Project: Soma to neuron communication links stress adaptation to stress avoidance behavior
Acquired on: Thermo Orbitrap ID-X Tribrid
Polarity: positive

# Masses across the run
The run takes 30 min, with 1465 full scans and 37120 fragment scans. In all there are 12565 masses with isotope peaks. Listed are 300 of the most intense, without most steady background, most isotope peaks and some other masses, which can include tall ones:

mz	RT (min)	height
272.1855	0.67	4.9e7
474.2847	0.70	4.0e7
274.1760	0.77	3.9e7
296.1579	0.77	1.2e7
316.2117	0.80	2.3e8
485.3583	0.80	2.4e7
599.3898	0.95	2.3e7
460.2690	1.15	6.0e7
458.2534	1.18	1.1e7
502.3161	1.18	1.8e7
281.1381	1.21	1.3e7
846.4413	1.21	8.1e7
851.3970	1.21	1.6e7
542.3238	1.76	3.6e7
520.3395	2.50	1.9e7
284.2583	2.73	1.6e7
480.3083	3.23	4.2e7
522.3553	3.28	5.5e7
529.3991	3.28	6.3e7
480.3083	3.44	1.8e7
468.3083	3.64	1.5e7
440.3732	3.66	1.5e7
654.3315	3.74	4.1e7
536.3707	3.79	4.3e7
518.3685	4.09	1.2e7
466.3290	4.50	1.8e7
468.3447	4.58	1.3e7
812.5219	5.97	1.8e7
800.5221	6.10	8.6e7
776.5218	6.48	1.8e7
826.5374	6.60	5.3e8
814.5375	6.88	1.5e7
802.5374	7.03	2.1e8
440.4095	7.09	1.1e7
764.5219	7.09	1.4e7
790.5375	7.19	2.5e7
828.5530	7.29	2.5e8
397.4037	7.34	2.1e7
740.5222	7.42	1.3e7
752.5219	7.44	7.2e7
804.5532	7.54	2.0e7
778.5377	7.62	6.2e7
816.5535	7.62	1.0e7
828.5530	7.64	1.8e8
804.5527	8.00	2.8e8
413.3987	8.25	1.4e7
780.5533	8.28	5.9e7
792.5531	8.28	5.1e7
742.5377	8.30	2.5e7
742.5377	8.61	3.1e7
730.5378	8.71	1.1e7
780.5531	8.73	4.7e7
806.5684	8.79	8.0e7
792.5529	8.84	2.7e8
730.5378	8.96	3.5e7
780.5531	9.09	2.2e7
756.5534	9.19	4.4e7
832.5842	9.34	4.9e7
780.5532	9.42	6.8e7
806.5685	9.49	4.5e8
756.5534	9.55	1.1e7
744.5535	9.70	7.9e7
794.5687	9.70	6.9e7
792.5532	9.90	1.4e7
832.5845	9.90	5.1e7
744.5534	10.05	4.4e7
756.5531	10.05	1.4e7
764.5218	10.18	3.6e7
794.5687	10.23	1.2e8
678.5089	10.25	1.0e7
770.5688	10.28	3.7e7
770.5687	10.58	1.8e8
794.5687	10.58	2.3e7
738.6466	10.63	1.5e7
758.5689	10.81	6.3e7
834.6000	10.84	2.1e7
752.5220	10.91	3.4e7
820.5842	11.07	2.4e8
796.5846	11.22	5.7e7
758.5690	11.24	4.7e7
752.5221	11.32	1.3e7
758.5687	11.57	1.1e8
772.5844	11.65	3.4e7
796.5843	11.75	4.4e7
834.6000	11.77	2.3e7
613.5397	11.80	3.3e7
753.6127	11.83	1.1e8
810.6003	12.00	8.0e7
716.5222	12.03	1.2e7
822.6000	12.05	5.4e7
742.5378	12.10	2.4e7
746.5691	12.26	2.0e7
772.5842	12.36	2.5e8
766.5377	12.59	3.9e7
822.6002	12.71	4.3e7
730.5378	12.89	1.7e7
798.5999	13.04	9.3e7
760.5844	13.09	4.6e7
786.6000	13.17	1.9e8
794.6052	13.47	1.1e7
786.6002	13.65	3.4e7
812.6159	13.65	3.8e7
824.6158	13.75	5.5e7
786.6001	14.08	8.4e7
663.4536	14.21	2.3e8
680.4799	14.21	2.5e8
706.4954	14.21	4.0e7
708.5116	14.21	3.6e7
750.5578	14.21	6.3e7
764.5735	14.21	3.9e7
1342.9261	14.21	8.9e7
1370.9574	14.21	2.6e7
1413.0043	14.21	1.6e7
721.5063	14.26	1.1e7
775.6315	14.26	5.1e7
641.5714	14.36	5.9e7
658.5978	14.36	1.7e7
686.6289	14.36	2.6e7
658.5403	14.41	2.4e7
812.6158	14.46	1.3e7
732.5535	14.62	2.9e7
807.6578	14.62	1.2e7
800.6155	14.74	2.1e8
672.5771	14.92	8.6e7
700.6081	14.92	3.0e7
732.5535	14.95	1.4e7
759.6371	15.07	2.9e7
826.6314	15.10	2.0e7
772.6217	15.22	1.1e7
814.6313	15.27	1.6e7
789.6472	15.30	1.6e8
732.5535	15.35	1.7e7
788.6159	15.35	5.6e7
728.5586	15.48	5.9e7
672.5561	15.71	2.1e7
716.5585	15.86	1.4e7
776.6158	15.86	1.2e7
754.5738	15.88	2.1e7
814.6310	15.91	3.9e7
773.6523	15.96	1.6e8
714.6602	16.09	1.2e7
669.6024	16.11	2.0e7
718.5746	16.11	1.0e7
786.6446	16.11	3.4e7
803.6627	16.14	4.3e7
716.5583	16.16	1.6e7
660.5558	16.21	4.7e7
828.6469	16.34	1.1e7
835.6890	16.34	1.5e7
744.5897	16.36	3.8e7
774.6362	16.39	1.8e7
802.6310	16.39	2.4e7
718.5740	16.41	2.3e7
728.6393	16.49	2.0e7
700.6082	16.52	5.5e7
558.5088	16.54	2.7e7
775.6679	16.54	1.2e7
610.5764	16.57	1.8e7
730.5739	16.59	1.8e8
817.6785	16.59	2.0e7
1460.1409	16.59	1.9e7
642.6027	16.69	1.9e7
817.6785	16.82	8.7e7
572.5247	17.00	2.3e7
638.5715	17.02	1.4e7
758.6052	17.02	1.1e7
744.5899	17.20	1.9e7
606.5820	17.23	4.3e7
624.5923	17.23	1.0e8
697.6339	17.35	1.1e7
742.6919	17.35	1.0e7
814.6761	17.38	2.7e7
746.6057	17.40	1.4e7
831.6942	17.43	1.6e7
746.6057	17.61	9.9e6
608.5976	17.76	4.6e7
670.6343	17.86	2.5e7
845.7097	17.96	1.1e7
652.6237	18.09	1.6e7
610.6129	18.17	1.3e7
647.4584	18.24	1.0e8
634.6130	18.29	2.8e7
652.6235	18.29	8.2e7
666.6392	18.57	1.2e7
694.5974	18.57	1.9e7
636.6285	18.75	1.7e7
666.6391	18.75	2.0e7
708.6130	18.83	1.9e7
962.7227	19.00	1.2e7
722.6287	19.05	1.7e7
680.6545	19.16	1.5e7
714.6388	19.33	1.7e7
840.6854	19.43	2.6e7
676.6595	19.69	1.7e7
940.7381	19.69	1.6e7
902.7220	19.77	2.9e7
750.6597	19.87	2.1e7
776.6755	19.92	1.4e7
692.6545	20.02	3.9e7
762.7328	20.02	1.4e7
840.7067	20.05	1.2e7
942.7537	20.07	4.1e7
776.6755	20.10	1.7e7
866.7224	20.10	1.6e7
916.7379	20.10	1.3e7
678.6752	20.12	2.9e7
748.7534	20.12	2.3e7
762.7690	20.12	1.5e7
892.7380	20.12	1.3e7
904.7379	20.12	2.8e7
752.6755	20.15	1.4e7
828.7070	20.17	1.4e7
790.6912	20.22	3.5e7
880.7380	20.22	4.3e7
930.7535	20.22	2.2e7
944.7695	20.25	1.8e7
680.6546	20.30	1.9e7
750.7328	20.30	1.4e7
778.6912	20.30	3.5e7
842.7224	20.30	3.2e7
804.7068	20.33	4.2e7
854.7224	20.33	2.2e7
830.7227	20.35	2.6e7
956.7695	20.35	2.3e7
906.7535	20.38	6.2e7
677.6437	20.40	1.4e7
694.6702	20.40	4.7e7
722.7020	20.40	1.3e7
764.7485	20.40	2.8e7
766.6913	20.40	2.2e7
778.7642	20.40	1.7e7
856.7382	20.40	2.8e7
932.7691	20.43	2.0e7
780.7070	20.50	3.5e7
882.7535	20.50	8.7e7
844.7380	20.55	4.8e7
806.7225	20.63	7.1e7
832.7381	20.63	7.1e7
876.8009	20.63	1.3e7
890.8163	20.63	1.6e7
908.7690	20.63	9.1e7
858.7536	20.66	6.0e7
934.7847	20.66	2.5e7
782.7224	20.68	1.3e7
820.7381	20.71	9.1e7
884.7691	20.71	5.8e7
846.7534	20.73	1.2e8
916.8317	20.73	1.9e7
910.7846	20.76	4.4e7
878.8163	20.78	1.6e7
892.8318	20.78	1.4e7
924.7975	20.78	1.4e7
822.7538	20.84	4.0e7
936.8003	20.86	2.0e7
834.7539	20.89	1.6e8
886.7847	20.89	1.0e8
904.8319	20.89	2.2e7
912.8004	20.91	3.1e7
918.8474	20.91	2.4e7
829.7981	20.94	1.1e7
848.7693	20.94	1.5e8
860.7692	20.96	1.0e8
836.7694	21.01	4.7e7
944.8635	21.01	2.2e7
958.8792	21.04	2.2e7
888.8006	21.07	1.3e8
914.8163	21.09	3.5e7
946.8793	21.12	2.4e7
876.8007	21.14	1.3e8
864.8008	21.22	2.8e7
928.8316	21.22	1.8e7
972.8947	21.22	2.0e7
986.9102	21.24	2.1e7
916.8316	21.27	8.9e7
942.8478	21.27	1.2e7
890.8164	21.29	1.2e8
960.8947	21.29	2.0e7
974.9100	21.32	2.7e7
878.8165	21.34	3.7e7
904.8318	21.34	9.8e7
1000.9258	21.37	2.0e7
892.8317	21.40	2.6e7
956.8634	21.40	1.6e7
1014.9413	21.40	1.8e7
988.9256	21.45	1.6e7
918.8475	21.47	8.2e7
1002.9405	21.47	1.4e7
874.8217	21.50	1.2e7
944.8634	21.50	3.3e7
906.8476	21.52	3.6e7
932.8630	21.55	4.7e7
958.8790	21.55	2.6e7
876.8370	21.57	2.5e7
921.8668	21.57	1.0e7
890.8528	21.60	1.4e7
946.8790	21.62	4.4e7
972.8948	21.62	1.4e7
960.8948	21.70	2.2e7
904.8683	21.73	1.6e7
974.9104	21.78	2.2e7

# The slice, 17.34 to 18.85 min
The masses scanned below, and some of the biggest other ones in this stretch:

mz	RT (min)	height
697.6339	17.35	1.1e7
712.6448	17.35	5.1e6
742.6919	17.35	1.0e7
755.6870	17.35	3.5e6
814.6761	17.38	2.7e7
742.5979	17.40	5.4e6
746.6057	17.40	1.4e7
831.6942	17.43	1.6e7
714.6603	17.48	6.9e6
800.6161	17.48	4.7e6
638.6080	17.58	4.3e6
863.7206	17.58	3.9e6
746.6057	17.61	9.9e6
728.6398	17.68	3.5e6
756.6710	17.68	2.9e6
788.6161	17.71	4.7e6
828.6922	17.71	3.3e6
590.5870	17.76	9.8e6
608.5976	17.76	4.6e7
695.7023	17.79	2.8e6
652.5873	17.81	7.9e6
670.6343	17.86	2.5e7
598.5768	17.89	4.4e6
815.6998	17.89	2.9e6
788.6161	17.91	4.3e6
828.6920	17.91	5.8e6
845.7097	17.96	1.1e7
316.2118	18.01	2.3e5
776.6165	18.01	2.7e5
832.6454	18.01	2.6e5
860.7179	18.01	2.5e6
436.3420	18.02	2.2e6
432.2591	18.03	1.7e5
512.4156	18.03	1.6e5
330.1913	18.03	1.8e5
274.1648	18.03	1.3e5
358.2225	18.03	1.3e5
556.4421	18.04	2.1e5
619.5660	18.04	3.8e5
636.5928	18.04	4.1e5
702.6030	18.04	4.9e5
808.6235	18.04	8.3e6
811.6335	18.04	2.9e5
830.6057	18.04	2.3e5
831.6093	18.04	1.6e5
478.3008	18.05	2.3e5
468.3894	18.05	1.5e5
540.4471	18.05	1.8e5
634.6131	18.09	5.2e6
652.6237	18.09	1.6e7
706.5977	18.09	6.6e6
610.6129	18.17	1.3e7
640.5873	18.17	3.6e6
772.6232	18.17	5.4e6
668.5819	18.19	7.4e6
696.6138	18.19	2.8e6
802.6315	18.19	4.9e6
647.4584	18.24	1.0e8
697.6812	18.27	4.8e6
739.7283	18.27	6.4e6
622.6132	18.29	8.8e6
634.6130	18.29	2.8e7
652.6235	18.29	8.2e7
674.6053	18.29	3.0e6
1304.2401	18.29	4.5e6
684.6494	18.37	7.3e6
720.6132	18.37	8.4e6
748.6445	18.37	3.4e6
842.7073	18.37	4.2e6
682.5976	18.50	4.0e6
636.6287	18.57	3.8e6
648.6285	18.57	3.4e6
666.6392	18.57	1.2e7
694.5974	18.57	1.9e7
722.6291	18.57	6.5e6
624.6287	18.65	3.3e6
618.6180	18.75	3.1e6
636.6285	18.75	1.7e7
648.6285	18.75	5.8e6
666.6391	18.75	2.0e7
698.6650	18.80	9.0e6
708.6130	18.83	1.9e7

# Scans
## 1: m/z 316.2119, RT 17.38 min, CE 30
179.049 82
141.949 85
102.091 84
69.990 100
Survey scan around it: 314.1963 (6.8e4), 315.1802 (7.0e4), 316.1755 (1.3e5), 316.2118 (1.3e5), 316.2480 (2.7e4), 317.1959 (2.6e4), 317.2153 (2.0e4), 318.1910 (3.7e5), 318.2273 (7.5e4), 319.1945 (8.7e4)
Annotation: Tentative composition C16H30NO5+. This scan alone may not settle the call. Some main peaks are unassigned, so the spectrum may be mixed. The spectrum may be mixed.

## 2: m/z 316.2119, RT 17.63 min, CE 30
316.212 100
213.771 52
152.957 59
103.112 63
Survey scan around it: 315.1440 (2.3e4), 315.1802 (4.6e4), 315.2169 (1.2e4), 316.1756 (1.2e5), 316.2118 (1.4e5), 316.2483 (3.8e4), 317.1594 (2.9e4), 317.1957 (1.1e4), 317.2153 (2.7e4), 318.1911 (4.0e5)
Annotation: Tentative composition C16H30NO5+. The spectrum may be mixed.

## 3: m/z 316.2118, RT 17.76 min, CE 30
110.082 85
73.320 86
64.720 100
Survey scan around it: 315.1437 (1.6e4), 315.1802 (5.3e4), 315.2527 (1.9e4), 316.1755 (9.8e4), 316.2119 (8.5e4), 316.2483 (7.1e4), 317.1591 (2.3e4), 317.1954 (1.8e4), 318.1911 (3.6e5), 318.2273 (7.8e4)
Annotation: Tentative composition C16H30NO5+. This scan alone may not settle the call. Some main peaks are unassigned, so the spectrum may be mixed. The spectrum may be mixed.

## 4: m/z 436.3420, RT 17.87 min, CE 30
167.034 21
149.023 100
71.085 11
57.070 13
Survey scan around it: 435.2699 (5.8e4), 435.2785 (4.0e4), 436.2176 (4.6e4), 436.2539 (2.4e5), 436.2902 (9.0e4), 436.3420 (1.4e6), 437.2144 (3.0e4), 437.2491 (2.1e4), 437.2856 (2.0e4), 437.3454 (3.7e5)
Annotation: Ion C26H46NO4+, likely [M+NH4]+ of C26H42O4; structure open. Likely class: Benzene and substituted derivatives.
Chance of each structure for C26H42O4 [M+NH4]+: 0.11 Dinonyl phthalate, CCCCCCCCCOC(=O)c1ccccc1C(=O)OCCCCCCCCC; 0.05 Octyl decyl phthalate, CCCCCCCCCCOC(=O)c1ccccc1C(=O)OCCCCCCCC; 0.04 1-O-heptyl 2-O-undecyl benzene-1,2-dicarboxylate, CCCCCCCCCCCOC(=O)c1ccccc1C(=O)OCCCCCCC; 0.03 bis(2-ethylheptyl) benzene-1,2-dicarboxylate, CCCCCC(CC)COC(=O)c1ccccc1C(=O)OCC(CC)CCCCC; 0.77 other
Annotated peaks: 167.034 C8H7O4+; 149.023 C8H5O3+; 71.085 C5H11+; 57.070 C4H9+

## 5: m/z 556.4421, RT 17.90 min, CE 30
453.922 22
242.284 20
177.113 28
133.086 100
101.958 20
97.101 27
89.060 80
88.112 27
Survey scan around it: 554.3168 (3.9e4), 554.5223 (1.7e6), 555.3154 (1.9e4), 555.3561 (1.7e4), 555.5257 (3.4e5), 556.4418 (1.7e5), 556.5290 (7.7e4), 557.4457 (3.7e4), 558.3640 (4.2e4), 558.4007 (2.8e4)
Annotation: Ion formula C28H62NO9+; adduct and structure open. Likely class: Organooxygen compounds.
Annotated peaks: 242.284 C16H36N+; 133.086 C6H13O3+; 97.101 C7H13+; 89.060 C4H9O2+

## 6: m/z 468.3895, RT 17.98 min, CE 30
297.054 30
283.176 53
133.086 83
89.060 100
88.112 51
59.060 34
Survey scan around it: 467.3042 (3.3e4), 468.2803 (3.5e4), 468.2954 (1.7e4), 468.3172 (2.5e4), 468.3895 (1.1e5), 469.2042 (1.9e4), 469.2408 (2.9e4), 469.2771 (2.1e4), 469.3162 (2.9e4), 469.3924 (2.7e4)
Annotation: Ion formula C24H54NO7+; adduct and structure open. Likely class: Organooxygen compounds.

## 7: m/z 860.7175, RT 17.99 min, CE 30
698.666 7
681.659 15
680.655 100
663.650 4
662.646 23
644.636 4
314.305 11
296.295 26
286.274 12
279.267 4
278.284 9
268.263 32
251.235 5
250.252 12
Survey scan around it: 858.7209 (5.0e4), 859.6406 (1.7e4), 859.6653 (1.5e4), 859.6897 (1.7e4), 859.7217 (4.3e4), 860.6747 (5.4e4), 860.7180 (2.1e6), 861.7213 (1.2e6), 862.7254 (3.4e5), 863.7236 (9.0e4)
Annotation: Ion C49H98NO10+, likely [M+H]+ of C49H97NO10; structure open. Likely class: Sphingolipids.
Annotated peaks: 698.666 C43H88NO5+; 680.655 C43H86NO4+; 314.305 C19H40NO2+; 296.295 C19H38NO+; 286.274 C17H36NO2+; 279.267 C19H35O+; 278.284 C19H36N+; 268.263 C17H34NO+; 250.252 C17H32N+

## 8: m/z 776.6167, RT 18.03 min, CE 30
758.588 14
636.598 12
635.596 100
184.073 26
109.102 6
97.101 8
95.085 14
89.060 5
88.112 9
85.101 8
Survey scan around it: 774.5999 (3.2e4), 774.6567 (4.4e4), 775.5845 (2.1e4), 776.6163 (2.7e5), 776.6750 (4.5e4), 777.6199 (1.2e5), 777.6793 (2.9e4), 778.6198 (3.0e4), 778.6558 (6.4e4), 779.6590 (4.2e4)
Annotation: Ion formula C43H87NO8P+; adduct and structure open. Likely class: Glycerophospholipids.
Annotated peaks: 635.596 C41H79O4+; 184.073 C5H15NO4P+; 109.102 C8H13+; 97.101 C7H13+; 95.085 C7H11+; 88.112 C5H14N+; 85.101 C6H13+

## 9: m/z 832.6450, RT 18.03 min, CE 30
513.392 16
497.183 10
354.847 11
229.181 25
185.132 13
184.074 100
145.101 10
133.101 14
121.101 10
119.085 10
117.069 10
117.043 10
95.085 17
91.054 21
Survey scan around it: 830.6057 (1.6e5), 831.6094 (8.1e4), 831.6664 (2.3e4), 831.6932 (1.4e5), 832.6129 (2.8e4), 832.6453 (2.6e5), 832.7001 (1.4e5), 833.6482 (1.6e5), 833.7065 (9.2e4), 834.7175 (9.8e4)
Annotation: Fragments with one fitting formula: 145.101 C11H13+, 133.101 C10H13+, 121.101 C9H13+, 119.085 C9H11+, 117.069 C9H9+, 95.085 C7H11+, 91.054 C7H7+. Formula: undetermined. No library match.

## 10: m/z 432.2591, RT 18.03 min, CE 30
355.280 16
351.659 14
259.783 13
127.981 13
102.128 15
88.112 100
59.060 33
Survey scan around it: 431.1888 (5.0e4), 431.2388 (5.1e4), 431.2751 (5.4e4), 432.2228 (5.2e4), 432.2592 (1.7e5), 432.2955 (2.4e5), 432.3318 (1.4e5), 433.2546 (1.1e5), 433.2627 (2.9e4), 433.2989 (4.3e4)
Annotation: Fragments with one fitting formula: 102.128 C6H16N+, 88.112 C5H14N+, 59.060 C2H7N2+. Formula: undetermined. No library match. The spectrum may be mixed.

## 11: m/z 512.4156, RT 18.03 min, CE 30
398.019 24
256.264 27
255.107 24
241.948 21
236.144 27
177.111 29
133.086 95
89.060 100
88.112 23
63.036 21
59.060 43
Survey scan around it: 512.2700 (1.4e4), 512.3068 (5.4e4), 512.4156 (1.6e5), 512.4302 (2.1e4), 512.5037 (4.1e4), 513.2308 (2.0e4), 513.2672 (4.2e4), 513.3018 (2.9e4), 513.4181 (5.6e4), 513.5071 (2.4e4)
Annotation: Ion formula C26H58NO8+; adduct and structure open. Likely class: Organooxygen compounds.
Annotated peaks: 256.264 C16H34NO+; 255.107 C9H19O8+; 177.111 C8H17O4+; 133.086 C6H13O3+; 89.060 C4H9O2+

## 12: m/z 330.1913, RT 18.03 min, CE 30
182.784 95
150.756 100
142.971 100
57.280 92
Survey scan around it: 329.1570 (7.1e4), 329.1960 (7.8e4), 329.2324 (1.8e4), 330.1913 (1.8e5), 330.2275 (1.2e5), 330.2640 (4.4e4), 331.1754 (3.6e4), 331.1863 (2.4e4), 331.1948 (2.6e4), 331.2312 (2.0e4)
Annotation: Tentative composition C16H28NO6+. This scan alone may not settle the call. Some main peaks are unassigned, so the spectrum may be mixed. The spectrum may be mixed.

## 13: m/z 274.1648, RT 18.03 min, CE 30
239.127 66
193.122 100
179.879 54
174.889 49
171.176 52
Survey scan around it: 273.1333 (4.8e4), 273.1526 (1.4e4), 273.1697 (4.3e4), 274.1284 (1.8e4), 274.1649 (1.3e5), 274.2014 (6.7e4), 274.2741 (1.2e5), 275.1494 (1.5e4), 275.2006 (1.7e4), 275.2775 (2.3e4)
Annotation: Tentative composition C13H24NO5+. The spectrum may be mixed.
Annotated peaks: 239.127 C13H19O4+; 193.122 C12H17O2+

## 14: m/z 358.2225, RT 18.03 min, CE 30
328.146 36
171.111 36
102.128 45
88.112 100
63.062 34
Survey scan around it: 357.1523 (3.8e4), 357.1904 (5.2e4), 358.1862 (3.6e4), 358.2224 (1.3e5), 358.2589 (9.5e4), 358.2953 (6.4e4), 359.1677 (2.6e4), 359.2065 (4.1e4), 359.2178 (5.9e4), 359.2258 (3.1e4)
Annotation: Tentative composition C18H32NO6+. This scan alone may not settle the call. The spectrum may be mixed.
Annotated peaks: 102.128 C6H16N+; 88.112 C5H14N+

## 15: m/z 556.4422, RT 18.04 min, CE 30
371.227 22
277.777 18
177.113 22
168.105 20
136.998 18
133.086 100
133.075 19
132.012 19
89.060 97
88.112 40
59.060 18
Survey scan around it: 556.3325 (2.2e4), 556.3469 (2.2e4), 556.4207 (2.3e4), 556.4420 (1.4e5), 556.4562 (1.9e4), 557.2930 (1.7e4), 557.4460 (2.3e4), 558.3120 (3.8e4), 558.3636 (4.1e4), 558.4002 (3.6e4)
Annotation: Ion formula C28H62NO9+; adduct and structure open. Likely class: Organooxygen compounds.
Annotated peaks: 371.227 C16H35O9+; 133.086 C6H13O3+; 89.060 C4H9O2+

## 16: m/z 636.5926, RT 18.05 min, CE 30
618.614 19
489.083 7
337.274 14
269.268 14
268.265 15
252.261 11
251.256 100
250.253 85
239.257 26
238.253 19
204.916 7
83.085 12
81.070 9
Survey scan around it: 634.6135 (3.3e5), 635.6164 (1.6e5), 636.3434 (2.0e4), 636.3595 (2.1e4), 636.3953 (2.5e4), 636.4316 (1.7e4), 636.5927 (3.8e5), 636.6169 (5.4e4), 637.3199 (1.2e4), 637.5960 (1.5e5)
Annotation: Ion formula C40H78NO4+; adduct and structure open. Some main peaks are unassigned, so the spectrum may be mixed.

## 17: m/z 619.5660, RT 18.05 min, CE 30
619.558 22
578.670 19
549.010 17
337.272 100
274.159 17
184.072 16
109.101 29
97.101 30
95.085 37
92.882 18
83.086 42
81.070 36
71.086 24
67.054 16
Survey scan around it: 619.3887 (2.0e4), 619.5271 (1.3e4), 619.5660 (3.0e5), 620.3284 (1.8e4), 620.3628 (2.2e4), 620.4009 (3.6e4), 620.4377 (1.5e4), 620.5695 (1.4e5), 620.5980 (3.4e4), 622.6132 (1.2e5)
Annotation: Tentative composition C40H75O4+.
Annotated peaks: 619.558 precursor; 337.272 C21H37O3+; 109.101 C8H13+; 97.101 C7H13+; 95.085 C7H11+; 83.086 C6H11+; 81.070 C6H9+; 71.086 C5H11+; 67.054 C5H7+

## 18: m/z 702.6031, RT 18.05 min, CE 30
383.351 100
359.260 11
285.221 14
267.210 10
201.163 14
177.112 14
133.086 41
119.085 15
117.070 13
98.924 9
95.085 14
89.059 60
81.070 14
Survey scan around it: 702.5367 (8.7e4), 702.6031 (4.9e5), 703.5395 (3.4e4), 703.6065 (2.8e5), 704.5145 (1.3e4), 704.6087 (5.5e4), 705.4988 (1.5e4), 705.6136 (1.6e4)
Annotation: Tentative composition C44H80NO5+.
Annotated peaks: 383.351 C24H47O3+; 359.260 C26H33N+•; 285.221 C20H29O+; 267.210 C20H27+; 201.163 C15H21+; 119.085 C9H11+; 117.070 C9H9+; 95.085 C7H11+; 81.070 C6H9+

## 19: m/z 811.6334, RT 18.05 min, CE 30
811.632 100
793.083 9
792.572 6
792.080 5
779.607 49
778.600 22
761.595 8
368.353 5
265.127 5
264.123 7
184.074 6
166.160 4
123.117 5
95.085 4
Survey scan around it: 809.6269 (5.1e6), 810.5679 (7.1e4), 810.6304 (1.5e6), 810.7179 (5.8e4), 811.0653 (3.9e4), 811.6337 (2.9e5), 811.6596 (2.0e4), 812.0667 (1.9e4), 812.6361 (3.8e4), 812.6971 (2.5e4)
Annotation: Neutral losses: CH4O to 779.607. Fragments with one fitting formula: 123.117 C9H15+. Formula: undetermined. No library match.

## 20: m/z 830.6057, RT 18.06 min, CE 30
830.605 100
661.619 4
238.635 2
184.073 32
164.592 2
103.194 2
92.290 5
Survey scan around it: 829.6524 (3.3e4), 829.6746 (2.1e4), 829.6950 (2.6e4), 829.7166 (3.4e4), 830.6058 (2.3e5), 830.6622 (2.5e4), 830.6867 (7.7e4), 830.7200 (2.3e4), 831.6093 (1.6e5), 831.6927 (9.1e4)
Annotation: Tentative composition C49H85NO7P+.
Annotated peaks: 830.605 precursor; 184.073 C5H15NO4P+

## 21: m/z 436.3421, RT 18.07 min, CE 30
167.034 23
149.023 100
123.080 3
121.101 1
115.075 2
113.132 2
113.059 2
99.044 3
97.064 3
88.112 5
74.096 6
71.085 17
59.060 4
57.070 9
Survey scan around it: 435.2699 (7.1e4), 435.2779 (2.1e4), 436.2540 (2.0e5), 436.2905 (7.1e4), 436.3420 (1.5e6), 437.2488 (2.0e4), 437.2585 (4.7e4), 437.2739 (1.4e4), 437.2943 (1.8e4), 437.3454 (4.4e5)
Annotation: Ion C26H46NO4+, likely [M+NH4]+ of C26H42O4; structure open. Likely class: Benzene and substituted derivatives.
Annotated peaks: 167.034 C8H7O4+; 149.023 C8H5O3+; 71.085 C5H11+; 57.070 C4H9+

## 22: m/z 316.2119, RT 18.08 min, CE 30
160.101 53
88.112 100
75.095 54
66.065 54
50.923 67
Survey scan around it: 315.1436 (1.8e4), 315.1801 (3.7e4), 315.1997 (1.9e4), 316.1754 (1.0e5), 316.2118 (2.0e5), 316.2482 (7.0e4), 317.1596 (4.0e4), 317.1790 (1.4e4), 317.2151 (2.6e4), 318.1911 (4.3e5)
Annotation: Tentative composition C16H30NO5+. Some main peaks are unassigned, so the spectrum may be mixed.

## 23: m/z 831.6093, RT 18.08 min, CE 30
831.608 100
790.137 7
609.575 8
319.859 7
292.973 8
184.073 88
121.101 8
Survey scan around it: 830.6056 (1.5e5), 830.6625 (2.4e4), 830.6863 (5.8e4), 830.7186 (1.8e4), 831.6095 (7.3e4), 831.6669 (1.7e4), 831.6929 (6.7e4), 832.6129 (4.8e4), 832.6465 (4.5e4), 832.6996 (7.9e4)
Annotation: Tentative composition C49H85NO7P+. The spectrum may be mixed.

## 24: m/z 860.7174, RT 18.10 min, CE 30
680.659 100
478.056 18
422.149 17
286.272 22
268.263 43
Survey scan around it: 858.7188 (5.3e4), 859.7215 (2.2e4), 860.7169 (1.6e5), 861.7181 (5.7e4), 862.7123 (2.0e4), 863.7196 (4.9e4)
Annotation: Tentative composition C49H98NO10+.

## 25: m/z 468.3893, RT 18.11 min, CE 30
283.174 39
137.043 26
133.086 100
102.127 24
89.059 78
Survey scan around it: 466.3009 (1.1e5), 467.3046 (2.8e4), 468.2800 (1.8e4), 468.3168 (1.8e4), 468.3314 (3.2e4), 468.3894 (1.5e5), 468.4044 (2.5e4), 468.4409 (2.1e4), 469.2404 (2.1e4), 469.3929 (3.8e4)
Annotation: Tentative composition C24H54NO7+.
Annotated peaks: 283.174 C12H27O7+; 137.043 C4H9O5+

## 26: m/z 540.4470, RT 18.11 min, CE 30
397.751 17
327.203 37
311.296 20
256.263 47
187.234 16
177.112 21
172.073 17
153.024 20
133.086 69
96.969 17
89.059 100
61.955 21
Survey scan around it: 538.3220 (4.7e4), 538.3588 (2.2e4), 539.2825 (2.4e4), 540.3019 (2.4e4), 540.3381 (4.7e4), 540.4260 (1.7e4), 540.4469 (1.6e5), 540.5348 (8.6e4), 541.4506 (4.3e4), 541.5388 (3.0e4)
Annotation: Tentative composition C28H62NO8+. The spectrum may be mixed.
Annotated peaks: 256.263 C16H34NO+

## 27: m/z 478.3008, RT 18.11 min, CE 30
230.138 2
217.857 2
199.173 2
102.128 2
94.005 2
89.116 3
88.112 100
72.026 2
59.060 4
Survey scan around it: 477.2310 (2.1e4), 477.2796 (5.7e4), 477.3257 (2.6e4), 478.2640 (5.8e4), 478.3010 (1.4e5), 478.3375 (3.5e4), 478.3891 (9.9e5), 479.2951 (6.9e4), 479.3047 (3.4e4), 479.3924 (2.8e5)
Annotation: Fragments with one fitting formula: 88.112 C5H14N+. Candidate ion formulas, none certain: C23H44NO9+ 0.73. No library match. The spectrum may be mixed.

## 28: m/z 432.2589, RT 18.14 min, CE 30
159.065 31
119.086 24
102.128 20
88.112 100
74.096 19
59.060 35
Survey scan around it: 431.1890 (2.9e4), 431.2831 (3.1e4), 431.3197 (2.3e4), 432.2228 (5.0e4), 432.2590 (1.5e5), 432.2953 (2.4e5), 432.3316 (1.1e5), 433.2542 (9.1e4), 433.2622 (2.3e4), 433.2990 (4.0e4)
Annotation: Fragments with one fitting formula: 159.065 C7H11O4+, 119.086 C9H11+, 102.128 C6H16N+, 88.112 C5H14N+, 74.096 C4H12N+, 59.060 C2H7N2+. Formula: undetermined. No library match. The spectrum may be mixed.

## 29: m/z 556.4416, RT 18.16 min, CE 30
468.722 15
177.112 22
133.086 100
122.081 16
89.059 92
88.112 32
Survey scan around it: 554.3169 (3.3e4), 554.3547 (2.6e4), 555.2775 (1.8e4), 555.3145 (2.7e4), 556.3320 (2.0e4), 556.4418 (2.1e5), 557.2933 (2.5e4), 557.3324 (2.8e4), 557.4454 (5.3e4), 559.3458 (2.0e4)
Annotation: Ion formula C28H62NO9+; adduct and structure open. Likely class: Organooxygen compounds.
Annotated peaks: 177.112 C8H17O4+; 133.086 C6H13O3+; 89.059 C4H9O2+

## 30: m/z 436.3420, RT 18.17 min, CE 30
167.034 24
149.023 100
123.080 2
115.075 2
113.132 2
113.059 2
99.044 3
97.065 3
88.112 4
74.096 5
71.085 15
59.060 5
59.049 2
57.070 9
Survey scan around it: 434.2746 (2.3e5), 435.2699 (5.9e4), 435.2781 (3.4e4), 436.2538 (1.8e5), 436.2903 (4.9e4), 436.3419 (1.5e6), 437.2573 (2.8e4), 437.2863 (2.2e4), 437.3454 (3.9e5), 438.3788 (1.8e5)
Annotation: Ion C26H46NO4+, likely [M+NH4]+ of C26H42O4; structure open. Likely class: Benzene and substituted derivatives.
Annotated peaks: 167.034 C8H7O4+; 149.023 C8H5O3+; 71.085 C5H11+; 57.070 C4H9+

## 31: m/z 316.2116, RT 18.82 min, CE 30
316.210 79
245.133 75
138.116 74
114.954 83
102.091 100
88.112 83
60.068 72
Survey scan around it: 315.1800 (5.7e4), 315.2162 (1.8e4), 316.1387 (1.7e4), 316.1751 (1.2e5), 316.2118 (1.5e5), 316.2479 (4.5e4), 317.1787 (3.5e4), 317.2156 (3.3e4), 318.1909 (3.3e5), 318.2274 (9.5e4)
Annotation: Tentative composition C16H30NO5+. This scan alone may not settle the call. Some main peaks are unassigned, so the spectrum may be mixed. The spectrum may be mixed.

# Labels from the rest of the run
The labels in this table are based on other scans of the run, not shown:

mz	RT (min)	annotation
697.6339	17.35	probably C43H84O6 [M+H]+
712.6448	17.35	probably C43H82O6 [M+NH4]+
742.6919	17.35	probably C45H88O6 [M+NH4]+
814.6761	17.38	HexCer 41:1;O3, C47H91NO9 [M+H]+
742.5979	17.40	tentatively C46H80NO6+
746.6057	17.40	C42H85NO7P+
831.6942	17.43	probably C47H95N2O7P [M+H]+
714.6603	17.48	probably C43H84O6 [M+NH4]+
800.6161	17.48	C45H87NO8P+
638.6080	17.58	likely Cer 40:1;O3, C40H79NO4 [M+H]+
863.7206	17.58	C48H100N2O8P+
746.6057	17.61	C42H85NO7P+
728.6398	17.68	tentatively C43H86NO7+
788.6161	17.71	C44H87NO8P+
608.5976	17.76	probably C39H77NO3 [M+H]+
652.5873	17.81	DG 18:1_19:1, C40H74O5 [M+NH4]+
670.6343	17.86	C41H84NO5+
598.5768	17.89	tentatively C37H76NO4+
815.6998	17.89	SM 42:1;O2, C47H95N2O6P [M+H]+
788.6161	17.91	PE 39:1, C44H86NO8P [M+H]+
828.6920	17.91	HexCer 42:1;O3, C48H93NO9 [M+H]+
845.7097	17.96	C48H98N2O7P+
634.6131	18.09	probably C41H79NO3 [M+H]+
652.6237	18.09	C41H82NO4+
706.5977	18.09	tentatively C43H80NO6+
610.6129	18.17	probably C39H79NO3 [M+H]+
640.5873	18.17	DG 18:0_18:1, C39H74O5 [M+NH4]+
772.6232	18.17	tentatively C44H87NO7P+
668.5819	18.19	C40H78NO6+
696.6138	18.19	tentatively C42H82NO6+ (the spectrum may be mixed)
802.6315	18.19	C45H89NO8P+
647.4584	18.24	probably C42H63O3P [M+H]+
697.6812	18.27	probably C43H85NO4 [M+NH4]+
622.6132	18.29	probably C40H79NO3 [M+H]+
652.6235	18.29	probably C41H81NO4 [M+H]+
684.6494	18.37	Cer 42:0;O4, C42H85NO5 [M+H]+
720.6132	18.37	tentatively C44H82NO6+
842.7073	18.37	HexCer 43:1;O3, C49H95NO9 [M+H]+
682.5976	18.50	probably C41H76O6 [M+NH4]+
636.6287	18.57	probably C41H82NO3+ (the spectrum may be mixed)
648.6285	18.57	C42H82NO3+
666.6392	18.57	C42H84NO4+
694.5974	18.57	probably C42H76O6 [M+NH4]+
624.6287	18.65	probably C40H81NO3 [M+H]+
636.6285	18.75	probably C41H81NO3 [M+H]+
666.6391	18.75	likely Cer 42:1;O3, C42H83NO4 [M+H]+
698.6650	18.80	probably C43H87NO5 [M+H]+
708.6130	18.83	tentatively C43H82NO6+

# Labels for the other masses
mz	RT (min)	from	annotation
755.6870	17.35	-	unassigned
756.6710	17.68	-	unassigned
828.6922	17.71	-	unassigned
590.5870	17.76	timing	probably [M+H-H2O]+ of the molecule that gives 608.5976 (C39H77NO3)
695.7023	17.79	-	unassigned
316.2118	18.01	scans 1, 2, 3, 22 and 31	tentatively C16H30NO5+ (the spectrum may be mixed)
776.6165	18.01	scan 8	C43H87NO8P+
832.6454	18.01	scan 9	unassigned
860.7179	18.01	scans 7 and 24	probably C49H97NO10 [M+H]+
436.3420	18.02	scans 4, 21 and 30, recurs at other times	probably C26H42O4 [M+NH4]+ (perhaps background, or a peak's tail)
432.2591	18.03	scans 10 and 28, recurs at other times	unassigned (perhaps background, or a peak's tail)
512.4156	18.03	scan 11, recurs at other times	C26H58NO8+ (perhaps background, or a peak's tail)
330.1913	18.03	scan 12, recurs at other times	tentatively C16H28NO6+ (the spectrum may be mixed) (perhaps background, or a peak's tail)
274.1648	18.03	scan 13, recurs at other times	tentatively C13H24NO5+ (the spectrum may be mixed) (perhaps background, or a peak's tail)
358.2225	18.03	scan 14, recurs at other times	tentatively C18H32NO6+ (the spectrum may be mixed) (perhaps background, or a peak's tail)
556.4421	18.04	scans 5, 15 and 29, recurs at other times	C28H62NO9+ (perhaps background, or a peak's tail)
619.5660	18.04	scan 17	tentatively C40H75O4+
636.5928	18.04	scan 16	probably C40H78NO4+ (the spectrum may be mixed)
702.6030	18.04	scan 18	tentatively C44H80NO5+
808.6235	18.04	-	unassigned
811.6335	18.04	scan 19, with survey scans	probably an isotope peak of 808.6235
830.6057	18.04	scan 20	tentatively C49H85NO7P+
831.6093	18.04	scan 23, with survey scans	probably an isotope peak of 830.6057
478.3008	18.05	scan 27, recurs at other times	unassigned (perhaps background, or a peak's tail)
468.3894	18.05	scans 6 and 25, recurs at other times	C24H54NO7+ (perhaps background, or a peak's tail)
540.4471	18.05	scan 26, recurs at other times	tentatively C28H62NO8+ (the spectrum may be mixed) (perhaps background, or a peak's tail)
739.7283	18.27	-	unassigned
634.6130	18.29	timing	probably [M+H-H2O]+ of the molecule that gives 652.6235 (C41H81NO4)
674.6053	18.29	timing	probably [M+Na]+ of the molecule that gives 652.6235 (C41H81NO4)
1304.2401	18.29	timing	probably [2M+H]+ of the molecule that gives 652.6235 (C41H81NO4)
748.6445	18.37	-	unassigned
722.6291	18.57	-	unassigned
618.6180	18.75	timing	probably [M+H-H2O]+ of the molecule that gives 636.6285 (C41H81NO3)
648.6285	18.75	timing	probably [M+H-H2O]+ of the molecule that gives 666.6391 (likely Cer 42:1;O3)

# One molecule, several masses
- At 17.76 min, 2 masses probably come from one molecule, C39H77NO3: 608.5976 [M+H]+ and 590.5870 [M+H-H2O]+.
- At 18.29 min, 4 masses probably come from one molecule, C41H81NO4: 652.6235 [M+H]+, 674.6053 [M+Na]+, 634.6130 [M+H-H2O]+ and 1304.2401 [2M+H]+.
- At 18.75 min, 2 masses probably come from one molecule, likely Cer 42:1;O3 (C42H83NO4): 666.6391 [M+H]+ and 648.6285 [M+H-H2O]+.
- At 18.75 min, 2 masses probably come from one molecule, C41H81NO3: 636.6285 [M+H]+ and 618.6180 [M+H-H2O]+.